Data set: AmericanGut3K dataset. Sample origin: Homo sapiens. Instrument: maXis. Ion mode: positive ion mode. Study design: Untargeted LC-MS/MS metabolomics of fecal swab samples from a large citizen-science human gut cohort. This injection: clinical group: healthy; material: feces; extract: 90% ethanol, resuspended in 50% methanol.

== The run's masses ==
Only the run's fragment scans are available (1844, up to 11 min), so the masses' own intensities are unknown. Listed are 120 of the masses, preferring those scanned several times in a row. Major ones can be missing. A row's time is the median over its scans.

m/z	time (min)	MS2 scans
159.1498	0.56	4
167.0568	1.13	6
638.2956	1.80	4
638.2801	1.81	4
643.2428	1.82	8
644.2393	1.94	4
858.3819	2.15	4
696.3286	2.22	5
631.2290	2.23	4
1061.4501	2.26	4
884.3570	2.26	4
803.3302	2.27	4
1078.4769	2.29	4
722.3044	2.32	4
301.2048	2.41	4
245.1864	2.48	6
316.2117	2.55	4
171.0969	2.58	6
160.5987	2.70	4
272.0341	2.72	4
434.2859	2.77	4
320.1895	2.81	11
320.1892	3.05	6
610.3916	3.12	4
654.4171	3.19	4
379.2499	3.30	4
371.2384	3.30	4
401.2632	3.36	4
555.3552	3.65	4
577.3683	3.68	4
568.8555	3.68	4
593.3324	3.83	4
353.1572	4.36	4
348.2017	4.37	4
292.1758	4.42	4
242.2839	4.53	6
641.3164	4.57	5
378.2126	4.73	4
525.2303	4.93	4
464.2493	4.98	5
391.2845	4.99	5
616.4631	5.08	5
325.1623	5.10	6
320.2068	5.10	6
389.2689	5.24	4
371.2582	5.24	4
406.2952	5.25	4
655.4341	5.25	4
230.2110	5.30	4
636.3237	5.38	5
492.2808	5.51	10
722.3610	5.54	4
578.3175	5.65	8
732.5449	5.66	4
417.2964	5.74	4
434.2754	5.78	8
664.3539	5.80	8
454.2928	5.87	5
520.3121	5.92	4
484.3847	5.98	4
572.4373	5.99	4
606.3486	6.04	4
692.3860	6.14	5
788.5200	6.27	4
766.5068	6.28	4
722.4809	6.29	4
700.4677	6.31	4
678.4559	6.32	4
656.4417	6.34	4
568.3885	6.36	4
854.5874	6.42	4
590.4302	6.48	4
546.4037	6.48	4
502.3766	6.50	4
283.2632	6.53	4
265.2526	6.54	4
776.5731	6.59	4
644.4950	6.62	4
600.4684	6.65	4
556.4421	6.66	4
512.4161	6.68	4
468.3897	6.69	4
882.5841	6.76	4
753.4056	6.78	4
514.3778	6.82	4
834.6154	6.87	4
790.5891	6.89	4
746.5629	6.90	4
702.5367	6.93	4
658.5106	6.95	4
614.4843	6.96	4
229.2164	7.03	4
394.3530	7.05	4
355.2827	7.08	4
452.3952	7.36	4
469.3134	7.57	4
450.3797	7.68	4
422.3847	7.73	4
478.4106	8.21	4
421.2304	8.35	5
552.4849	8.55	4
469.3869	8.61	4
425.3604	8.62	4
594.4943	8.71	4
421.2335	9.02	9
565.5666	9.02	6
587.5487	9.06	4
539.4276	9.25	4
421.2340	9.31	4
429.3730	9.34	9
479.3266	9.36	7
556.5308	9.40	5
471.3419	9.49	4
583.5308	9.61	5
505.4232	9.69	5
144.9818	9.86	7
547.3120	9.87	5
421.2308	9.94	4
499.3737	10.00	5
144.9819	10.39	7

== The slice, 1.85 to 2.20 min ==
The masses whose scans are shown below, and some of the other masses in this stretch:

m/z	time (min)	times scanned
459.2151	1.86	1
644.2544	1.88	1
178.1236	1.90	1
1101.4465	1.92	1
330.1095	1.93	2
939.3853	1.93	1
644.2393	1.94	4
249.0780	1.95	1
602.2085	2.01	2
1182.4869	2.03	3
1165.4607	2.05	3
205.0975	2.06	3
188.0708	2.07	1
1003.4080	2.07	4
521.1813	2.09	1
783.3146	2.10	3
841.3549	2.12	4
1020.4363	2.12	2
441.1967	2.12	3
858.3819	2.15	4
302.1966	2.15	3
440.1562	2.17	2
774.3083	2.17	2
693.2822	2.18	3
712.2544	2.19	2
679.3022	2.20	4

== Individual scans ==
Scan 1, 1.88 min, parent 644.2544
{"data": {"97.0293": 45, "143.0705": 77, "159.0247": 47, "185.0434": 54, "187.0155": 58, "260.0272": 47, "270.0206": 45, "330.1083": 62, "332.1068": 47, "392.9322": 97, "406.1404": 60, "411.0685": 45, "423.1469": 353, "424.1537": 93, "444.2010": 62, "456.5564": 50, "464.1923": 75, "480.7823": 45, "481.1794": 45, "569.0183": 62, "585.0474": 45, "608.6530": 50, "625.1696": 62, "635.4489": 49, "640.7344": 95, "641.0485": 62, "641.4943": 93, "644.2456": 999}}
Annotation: Precursor loses C6H12O6 to 464.1923. Small ions: 143.0705 C7H11O3+.

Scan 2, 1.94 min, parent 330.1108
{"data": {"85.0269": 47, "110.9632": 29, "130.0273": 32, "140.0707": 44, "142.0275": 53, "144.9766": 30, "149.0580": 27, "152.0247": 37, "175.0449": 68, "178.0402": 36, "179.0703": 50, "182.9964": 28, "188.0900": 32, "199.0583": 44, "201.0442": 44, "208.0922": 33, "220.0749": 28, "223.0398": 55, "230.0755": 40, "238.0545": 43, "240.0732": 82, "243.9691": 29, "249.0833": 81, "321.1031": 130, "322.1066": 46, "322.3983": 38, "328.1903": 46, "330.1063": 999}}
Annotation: Small ions: 140.0707 C7H10NO2+.

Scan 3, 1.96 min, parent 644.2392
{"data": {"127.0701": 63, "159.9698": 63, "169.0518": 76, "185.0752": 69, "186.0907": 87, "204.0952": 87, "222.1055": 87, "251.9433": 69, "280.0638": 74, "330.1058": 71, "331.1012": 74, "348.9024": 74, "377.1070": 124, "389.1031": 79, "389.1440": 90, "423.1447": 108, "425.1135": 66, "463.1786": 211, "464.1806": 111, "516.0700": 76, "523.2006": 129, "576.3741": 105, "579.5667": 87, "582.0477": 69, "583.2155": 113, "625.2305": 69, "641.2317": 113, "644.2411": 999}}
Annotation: Unknown.

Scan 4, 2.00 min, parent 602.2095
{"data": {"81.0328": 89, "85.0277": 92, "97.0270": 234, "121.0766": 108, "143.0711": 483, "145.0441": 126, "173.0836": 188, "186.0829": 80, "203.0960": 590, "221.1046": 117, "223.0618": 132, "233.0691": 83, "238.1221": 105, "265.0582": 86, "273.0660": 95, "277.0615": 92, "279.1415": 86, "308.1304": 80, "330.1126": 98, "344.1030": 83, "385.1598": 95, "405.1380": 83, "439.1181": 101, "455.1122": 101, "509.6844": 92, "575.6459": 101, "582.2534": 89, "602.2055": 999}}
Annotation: Best ion formula, uncertain: C26H36NO15+. A better scan would help confirm this.

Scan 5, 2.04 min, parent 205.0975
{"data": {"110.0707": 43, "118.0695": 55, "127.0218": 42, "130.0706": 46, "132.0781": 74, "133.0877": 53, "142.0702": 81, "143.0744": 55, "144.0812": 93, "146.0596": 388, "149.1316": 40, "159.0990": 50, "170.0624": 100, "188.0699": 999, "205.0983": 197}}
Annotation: Likely Tryptophan, NC(Cc1c[nH]c2ccccc12)C(=O)O (C11H12N2O2, [M+H]+). Confidence 0.75. Likely class: Indoles and derivatives. A better scan would help confirm this.
Candidates for C11H12N2O2 [M+H]+, with the chance of each:
  Tryptophan, NC(Cc1c[nH]c2ccccc12)C(=O)O (75%)
  2-(1H-indol-3-ylmethylamino)acetic acid, O=C(O)CNCc1c[nH]c2ccccc12 (3%)
  none of these (22%)
Peak assignments:
  m/z 144.0812 C10H10N+ loss of CH3NO2
  m/z 146.0596 C9H8NO+ loss of C2H5NO
  m/z 188.0699 C11H10NO2+ loss of NH3
  m/z 205.0983 C11H13N2O2+ (precursor)

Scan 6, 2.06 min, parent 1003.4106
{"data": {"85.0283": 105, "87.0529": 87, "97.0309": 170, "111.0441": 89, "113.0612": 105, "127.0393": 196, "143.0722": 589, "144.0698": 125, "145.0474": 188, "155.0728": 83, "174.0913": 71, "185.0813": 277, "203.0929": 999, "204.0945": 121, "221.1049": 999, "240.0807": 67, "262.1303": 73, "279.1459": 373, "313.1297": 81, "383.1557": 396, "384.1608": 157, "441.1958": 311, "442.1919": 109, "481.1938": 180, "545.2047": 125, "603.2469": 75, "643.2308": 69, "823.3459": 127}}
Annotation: Precursor loses C6H12O6 to 823.3459. Small ions: 127.0393 C6H7O3+, 111.0441 C6H7O2+, 85.0283 C4H5O2+.

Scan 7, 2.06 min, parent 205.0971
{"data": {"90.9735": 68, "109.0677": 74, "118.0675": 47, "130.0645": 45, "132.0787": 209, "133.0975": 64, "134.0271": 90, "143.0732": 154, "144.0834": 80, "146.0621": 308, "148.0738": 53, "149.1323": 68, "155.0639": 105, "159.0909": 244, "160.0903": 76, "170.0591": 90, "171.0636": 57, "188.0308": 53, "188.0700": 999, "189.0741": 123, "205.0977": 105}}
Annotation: Likely Tryptophan, NC(Cc1c[nH]c2ccccc12)C(=O)O (C11H12N2O2, [M+H]+). Confidence 0.87. Likely class: Indoles and derivatives. A better scan would help confirm this.
Candidates for C11H12N2O2 [M+H]+, with the chance of each:
  Tryptophan, NC(Cc1c[nH]c2ccccc12)C(=O)O (87%)
  none of these (13%)
Peak assignments:
  m/z 130.0645 C9H8N+ indolylmethyl (quinolinium)
  m/z 143.0732 C10H9N+•
  m/z 159.0909 C10H11N2+ tryptophan immonium
  m/z 170.0591 C11H8NO+ loss of H2O + NH3
  m/z 188.0700 C11H10NO2+ loss of NH3
  m/z 205.0977 C11H13N2O2+ (precursor)

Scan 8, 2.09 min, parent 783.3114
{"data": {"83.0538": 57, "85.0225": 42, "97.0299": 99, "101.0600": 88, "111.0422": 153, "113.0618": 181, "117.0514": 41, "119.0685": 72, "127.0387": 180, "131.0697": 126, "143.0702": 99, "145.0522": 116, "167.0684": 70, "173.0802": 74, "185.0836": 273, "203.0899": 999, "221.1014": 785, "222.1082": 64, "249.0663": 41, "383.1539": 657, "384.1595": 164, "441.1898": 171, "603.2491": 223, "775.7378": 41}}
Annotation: Precursor loses C6H12O6 to 603.2491. Small ions: 143.0702 C7H11O3+, 101.0600 C5H9O2+.

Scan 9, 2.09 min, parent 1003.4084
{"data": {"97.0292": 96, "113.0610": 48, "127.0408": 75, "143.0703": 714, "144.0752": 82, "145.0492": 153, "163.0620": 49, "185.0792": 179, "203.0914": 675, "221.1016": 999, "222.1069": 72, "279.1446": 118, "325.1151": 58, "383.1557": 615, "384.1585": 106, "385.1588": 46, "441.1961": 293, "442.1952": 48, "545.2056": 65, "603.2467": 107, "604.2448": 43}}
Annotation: Small ions: 143.0703 C7H11O3+, 97.0292 C5H5O2+.

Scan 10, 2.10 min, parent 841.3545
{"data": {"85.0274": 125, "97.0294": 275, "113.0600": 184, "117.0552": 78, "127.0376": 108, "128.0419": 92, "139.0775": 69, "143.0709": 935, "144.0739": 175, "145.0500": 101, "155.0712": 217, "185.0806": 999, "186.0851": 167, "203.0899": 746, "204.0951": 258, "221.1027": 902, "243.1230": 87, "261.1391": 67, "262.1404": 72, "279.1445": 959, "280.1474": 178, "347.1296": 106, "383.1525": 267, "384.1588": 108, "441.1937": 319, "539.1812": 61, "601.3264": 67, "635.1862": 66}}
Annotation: Likely formula C33H60O24 ([M+H]+, ion C33H61O24+). Confidence 0.76.
Peak assignments:
  m/z 85.0274 C4H5O2+
  m/z 113.0600 C6H9O2+
  m/z 117.0552 C5H9O3+
  m/z 143.0709 C7H11O3+
  m/z 145.0500 C6H9O4+
  m/z 185.0806 C9H13O4+
  m/z 203.0899 C9H15O5+
  m/z 221.1027 C9H17O6+
  m/z 243.1230 C12H19O5+
  m/z 279.1445 C12H23O7+
  m/z 383.1525 C15H27O11+
  m/z 441.1937 C18H33O12+
  m/z 539.1812 C18H35O18+
  m/z 635.1862 C19H39O23+

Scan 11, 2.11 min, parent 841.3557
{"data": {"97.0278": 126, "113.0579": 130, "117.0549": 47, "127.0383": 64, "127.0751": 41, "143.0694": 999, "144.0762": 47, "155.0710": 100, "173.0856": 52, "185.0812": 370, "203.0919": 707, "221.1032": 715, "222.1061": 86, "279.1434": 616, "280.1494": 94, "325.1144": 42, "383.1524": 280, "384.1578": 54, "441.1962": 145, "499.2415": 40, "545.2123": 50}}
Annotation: Likely formula C33H60O24 ([M+H]+, ion C33H61O24+). Confidence 0.77.
Peak assignments:
  m/z 97.0278 C5H5O2+
  m/z 117.0549 C5H9O3+
  m/z 127.0383 C6H7O3+
  m/z 127.0751 C7H11O2+
  m/z 143.0694 C7H11O3+
  m/z 155.0710 C8H11O3+
  m/z 185.0812 C9H13O4+
  m/z 203.0919 C9H15O5+
  m/z 279.1434 C12H23O7+
  m/z 383.1524 C15H27O11+
  m/z 441.1962 C18H33O12+

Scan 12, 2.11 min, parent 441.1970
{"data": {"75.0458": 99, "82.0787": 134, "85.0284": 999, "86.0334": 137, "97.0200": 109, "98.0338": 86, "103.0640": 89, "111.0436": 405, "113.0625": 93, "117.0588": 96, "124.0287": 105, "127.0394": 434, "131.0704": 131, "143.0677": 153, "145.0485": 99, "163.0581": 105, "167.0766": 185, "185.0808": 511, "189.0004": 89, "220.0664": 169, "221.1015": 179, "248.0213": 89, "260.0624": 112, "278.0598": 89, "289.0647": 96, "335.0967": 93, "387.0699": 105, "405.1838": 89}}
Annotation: Best ion formula, uncertain: C18H33O12+. Confidence 0.62.
Peak assignments:
  m/z 85.0284 C4H5O2+
  m/z 111.0436 C6H7O2+
  m/z 127.0394 C6H7O3+
  m/z 131.0704 C6H11O3+
  m/z 145.0485 C6H9O4+
  m/z 185.0808 C9H13O4+
  m/z 221.1015 C9H17O6+

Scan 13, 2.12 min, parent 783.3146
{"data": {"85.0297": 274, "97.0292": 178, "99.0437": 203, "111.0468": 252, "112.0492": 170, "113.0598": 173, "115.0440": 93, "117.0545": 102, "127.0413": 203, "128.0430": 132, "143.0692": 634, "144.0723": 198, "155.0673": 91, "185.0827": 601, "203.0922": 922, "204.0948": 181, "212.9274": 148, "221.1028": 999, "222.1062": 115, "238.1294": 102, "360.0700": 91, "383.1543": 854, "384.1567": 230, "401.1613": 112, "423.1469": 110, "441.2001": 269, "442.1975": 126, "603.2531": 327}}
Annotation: Precursor loses C6H12O6 to 603.2531. Small ions: 117.0545 C5H9O3+, 113.0598 C6H9O2+, 97.0292 C5H5O2+.

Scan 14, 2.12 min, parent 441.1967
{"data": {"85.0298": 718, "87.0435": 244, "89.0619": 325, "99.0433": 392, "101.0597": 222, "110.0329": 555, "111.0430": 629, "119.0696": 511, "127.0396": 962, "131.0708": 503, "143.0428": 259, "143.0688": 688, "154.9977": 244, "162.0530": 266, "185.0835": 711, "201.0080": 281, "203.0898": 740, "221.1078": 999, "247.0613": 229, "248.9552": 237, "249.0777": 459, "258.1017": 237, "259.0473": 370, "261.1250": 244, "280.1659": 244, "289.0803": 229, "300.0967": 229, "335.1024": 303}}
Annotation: Best ion formula, uncertain: C18H33O12+. A better scan would help confirm this.

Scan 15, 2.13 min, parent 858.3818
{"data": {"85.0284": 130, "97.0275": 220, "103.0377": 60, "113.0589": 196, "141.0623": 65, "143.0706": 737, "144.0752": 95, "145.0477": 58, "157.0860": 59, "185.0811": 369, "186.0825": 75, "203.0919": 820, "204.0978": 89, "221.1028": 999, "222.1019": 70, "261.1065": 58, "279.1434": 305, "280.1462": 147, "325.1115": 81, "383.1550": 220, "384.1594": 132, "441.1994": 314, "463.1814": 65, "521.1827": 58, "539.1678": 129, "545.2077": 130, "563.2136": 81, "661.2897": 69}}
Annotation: Elutes with scan 10, and together they fit one molecule, C33H60O24, as [M+H]+ there and [M+NH4]+ here. So this ion is probably C33H64NO24+.
Peak assignments:
  m/z 85.0284 C4H5O2+
  m/z 97.0275 C5H5O2+
  m/z 113.0589 C6H9O2+
  m/z 143.0706 C7H11O3+
  m/z 157.0860 C8H13O3+
  m/z 185.0811 C9H13O4+
  m/z 203.0919 C9H15O5+
  m/z 221.1028 C9H17O6+
  m/z 279.1434 C12H23O7+
  m/z 325.1115 C12H21O10+
  m/z 383.1550 C15H27O11+
  m/z 384.1594 C25H22NO3+
  m/z 441.1994 C21H31NO9+•
  m/z 463.1814 C20H31O12+
  m/z 545.2077 C21H37O16+
  m/z 563.2136 C21H39O17+
  m/z 661.2897 C27H49O18+

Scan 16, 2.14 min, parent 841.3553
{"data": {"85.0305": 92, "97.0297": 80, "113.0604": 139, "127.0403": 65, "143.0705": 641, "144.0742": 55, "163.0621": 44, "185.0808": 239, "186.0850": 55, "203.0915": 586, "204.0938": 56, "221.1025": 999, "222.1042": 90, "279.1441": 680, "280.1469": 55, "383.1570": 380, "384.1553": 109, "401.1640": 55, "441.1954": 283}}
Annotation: Likely formula C33H60O24 ([M+H]+, ion C33H61O24+). Confidence 0.77.
Peak assignments:
  m/z 113.0604 C6H9O2+
  m/z 143.0705 C7H11O3+
  m/z 185.0808 C9H13O4+
  m/z 203.0915 C9H15O5+
  m/z 221.1025 C9H17O6+
  m/z 279.1441 C12H23O7+
  m/z 384.1553 C22H24O6+•
  m/z 401.1640 C15H29O12+
  m/z 441.1954 C18H33O12+

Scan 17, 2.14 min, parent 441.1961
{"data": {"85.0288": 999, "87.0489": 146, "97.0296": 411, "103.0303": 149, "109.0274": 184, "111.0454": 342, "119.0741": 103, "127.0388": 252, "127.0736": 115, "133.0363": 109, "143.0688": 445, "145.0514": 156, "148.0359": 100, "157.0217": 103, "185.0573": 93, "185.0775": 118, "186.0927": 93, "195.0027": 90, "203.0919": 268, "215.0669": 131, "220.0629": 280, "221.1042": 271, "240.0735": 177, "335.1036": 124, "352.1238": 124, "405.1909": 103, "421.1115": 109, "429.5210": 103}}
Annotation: Best ion formula, uncertain: C18H33O12+. A better scan would help confirm this.

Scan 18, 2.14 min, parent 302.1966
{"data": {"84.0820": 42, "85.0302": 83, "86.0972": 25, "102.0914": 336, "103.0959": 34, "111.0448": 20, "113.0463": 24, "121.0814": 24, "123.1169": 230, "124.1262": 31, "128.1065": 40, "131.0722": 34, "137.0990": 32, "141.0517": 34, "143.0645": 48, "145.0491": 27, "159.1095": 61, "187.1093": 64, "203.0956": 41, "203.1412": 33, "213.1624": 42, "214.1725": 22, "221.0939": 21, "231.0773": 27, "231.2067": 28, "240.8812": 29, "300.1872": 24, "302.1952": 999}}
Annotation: Best ion formula, uncertain: C15H28NO5+. Confidence 0.63.
Candidates for C15H27NO5 [M+H]+, with the chance of each:
  CC1(C)CC(OC(=O)CCC(=O)O)CC(C)(C)N1CCO (20%)
  CCON1C(C)(C)CC(OC(=O)CCC(=O)O)CC1(C)C (4%)
  none of these (76%)
Peak assignments:
  m/z 86.0972 C5H12N+
  m/z 102.0914 C5H12NO+
  m/z 111.0448 C6H7O2+
  m/z 123.1169 C9H15+
  m/z 128.1065 C7H14NO+
  m/z 131.0722 C9H9N+•
  m/z 145.0491 C6H9O4+
  m/z 302.1952 C15H28NO5+ (precursor)

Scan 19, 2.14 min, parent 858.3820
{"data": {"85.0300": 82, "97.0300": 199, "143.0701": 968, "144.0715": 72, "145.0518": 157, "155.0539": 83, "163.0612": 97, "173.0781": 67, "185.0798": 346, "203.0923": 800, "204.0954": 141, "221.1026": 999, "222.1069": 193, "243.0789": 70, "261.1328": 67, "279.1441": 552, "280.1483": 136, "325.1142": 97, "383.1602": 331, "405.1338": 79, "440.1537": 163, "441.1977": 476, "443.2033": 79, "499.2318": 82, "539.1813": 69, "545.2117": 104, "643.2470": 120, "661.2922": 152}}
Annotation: Appears at about the same time as scan 10, and together they fit one molecule, C33H60O24, as [M+H]+ there and [M+NH4]+ here. The ion is then C33H64NO24+.
Peak assignments:
  m/z 143.0701 C7H11O3+
  m/z 155.0539 C4H11O6+
  m/z 185.0798 C9H13O4+
  m/z 203.0923 C9H15O5+
  m/z 221.1026 C9H17O6+
  m/z 243.0789 C18H11O+
  m/z 261.1328 C12H21O6+
  m/z 279.1441 C12H23O7+
  m/z 405.1338 C24H21O6+
  m/z 440.1537 C20H26NO10+
  m/z 441.1977 C18H33O12+
  m/z 539.1813 C18H35O18+
  m/z 661.2922 C27H49O18+

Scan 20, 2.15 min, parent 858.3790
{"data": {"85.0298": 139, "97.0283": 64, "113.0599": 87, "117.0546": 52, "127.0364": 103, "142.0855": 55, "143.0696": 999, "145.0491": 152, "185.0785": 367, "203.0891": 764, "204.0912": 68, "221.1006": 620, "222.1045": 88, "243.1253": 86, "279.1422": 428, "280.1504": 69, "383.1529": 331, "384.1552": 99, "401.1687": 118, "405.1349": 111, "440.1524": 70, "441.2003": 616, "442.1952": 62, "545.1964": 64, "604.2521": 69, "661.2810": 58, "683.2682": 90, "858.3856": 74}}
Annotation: Elutes with scan 10, and the two masses fit one molecule, C33H60O24, as [M+H]+ there and [M+NH4]+ here. That would make the ion C33H64NO24+.
Peak assignments:
  m/z 97.0283 C5H5O2+
  m/z 113.0599 C6H9O2+
  m/z 117.0546 C5H9O3+
  m/z 143.0696 C7H11O3+
  m/z 145.0491 C6H9O4+
  m/z 221.1006 C9H17O6+
  m/z 279.1422 C12H23O7+
  m/z 383.1529 C15H27O11+
  m/z 401.1687 C18H27NO9+•
  m/z 440.1524 C20H26NO10+
  m/z 441.2003 C21H31NO9+•
  m/z 858.3856 C33H64NO24+ (precursor)

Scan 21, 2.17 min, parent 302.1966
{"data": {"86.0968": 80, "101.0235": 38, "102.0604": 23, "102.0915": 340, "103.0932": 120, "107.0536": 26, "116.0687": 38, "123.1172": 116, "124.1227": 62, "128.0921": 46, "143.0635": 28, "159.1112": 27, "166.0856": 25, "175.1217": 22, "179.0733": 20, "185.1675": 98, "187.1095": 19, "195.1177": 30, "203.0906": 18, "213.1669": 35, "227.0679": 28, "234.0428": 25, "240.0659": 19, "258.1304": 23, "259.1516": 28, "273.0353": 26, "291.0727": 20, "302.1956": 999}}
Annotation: Best ion formula, uncertain: C15H28NO5+. Confidence 0.63.
Candidates for C15H27NO5 [M+H]+, with the chance of each:
  CCON1C(C)(C)CC(OC(=O)CCC(=O)O)CC1(C)C (7%)
  CC1(C)CC(OC(=O)CCC(=O)O)CC(C)(C)N1CCO (5%)
  none of these (88%)
Peak assignments:
  m/z 86.0968 C5H12N+
  m/z 101.0235 C4H5O3+
  m/z 102.0915 C5H12NO+
  m/z 123.1172 C9H15+
  m/z 166.0856 C9H12NO2+
  m/z 203.0906 C9H15O5+ loss of C6H13N
  m/z 302.1956 C15H28NO5+ (precursor)

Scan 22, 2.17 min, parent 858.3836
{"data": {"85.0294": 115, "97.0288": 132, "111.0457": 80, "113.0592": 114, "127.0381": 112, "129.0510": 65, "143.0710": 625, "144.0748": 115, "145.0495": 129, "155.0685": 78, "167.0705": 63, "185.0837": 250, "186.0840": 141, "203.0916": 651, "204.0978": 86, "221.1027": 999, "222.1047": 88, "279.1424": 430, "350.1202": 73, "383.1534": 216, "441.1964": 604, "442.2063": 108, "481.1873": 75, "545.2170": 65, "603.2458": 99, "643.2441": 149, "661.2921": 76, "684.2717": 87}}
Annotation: Comes out with scan 10, and the two masses fit one molecule, C33H60O24, as [M+H]+ there and [M+NH4]+ here. The ion is then C33H64NO24+.
Peak assignments:
  m/z 97.0288 C5H5O2+
  m/z 113.0592 C6H9O2+
  m/z 127.0381 C6H7O3+
  m/z 145.0495 C6H9O4+
  m/z 167.0705 C9H11O3+
  m/z 185.0837 C12H11NO+•
  m/z 203.0916 C9H15O5+
  m/z 221.1027 C9H17O6+
  m/z 279.1424 C12H23O7+
  m/z 383.1534 C15H27O11+
  m/z 441.1964 C18H33O12+
  m/z 442.2063 C21H32NO9+
  m/z 603.2458 C24H43O17+
  m/z 661.2921 C27H49O18+

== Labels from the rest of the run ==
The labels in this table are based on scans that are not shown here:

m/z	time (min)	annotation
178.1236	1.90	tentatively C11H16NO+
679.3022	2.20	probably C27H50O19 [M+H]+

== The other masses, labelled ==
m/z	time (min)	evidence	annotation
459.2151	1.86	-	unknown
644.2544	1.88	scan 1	unknown
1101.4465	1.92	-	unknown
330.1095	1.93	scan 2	unknown
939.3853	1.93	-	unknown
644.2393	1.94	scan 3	unknown
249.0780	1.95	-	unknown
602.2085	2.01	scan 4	tentatively C26H36NO15+
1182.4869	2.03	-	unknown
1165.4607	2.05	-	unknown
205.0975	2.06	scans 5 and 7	likely Tryptophan, C11H12N2O2 [M+H]+
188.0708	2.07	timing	probably [M+H-NH3]+ of the molecule that gives 205.0975 (likely Tryptophan)
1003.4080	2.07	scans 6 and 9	unknown
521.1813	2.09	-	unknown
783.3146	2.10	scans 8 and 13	unknown
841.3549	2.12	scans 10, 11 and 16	probably C33H60O24 [M+H]+
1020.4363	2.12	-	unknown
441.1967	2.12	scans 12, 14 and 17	tentatively C18H33O12+
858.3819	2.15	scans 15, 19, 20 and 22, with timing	probably [M+NH4]+ of the molecule that gives 841.3549 (C33H60O24)
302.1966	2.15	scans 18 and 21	tentatively C15H28NO5+
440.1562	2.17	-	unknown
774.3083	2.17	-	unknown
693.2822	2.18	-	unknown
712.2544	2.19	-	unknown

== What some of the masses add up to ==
- At 2.06 min, 2 masses probably come from one molecule, likely Tryptophan (C11H12N2O2): 205.0975 [M+H]+ and 188.0708 [M+H-NH3]+.
- At 2.12 min, 2 masses probably come from one molecule, C33H60O24: 841.3549 [M+H]+ and 858.3819 [M+NH4]+.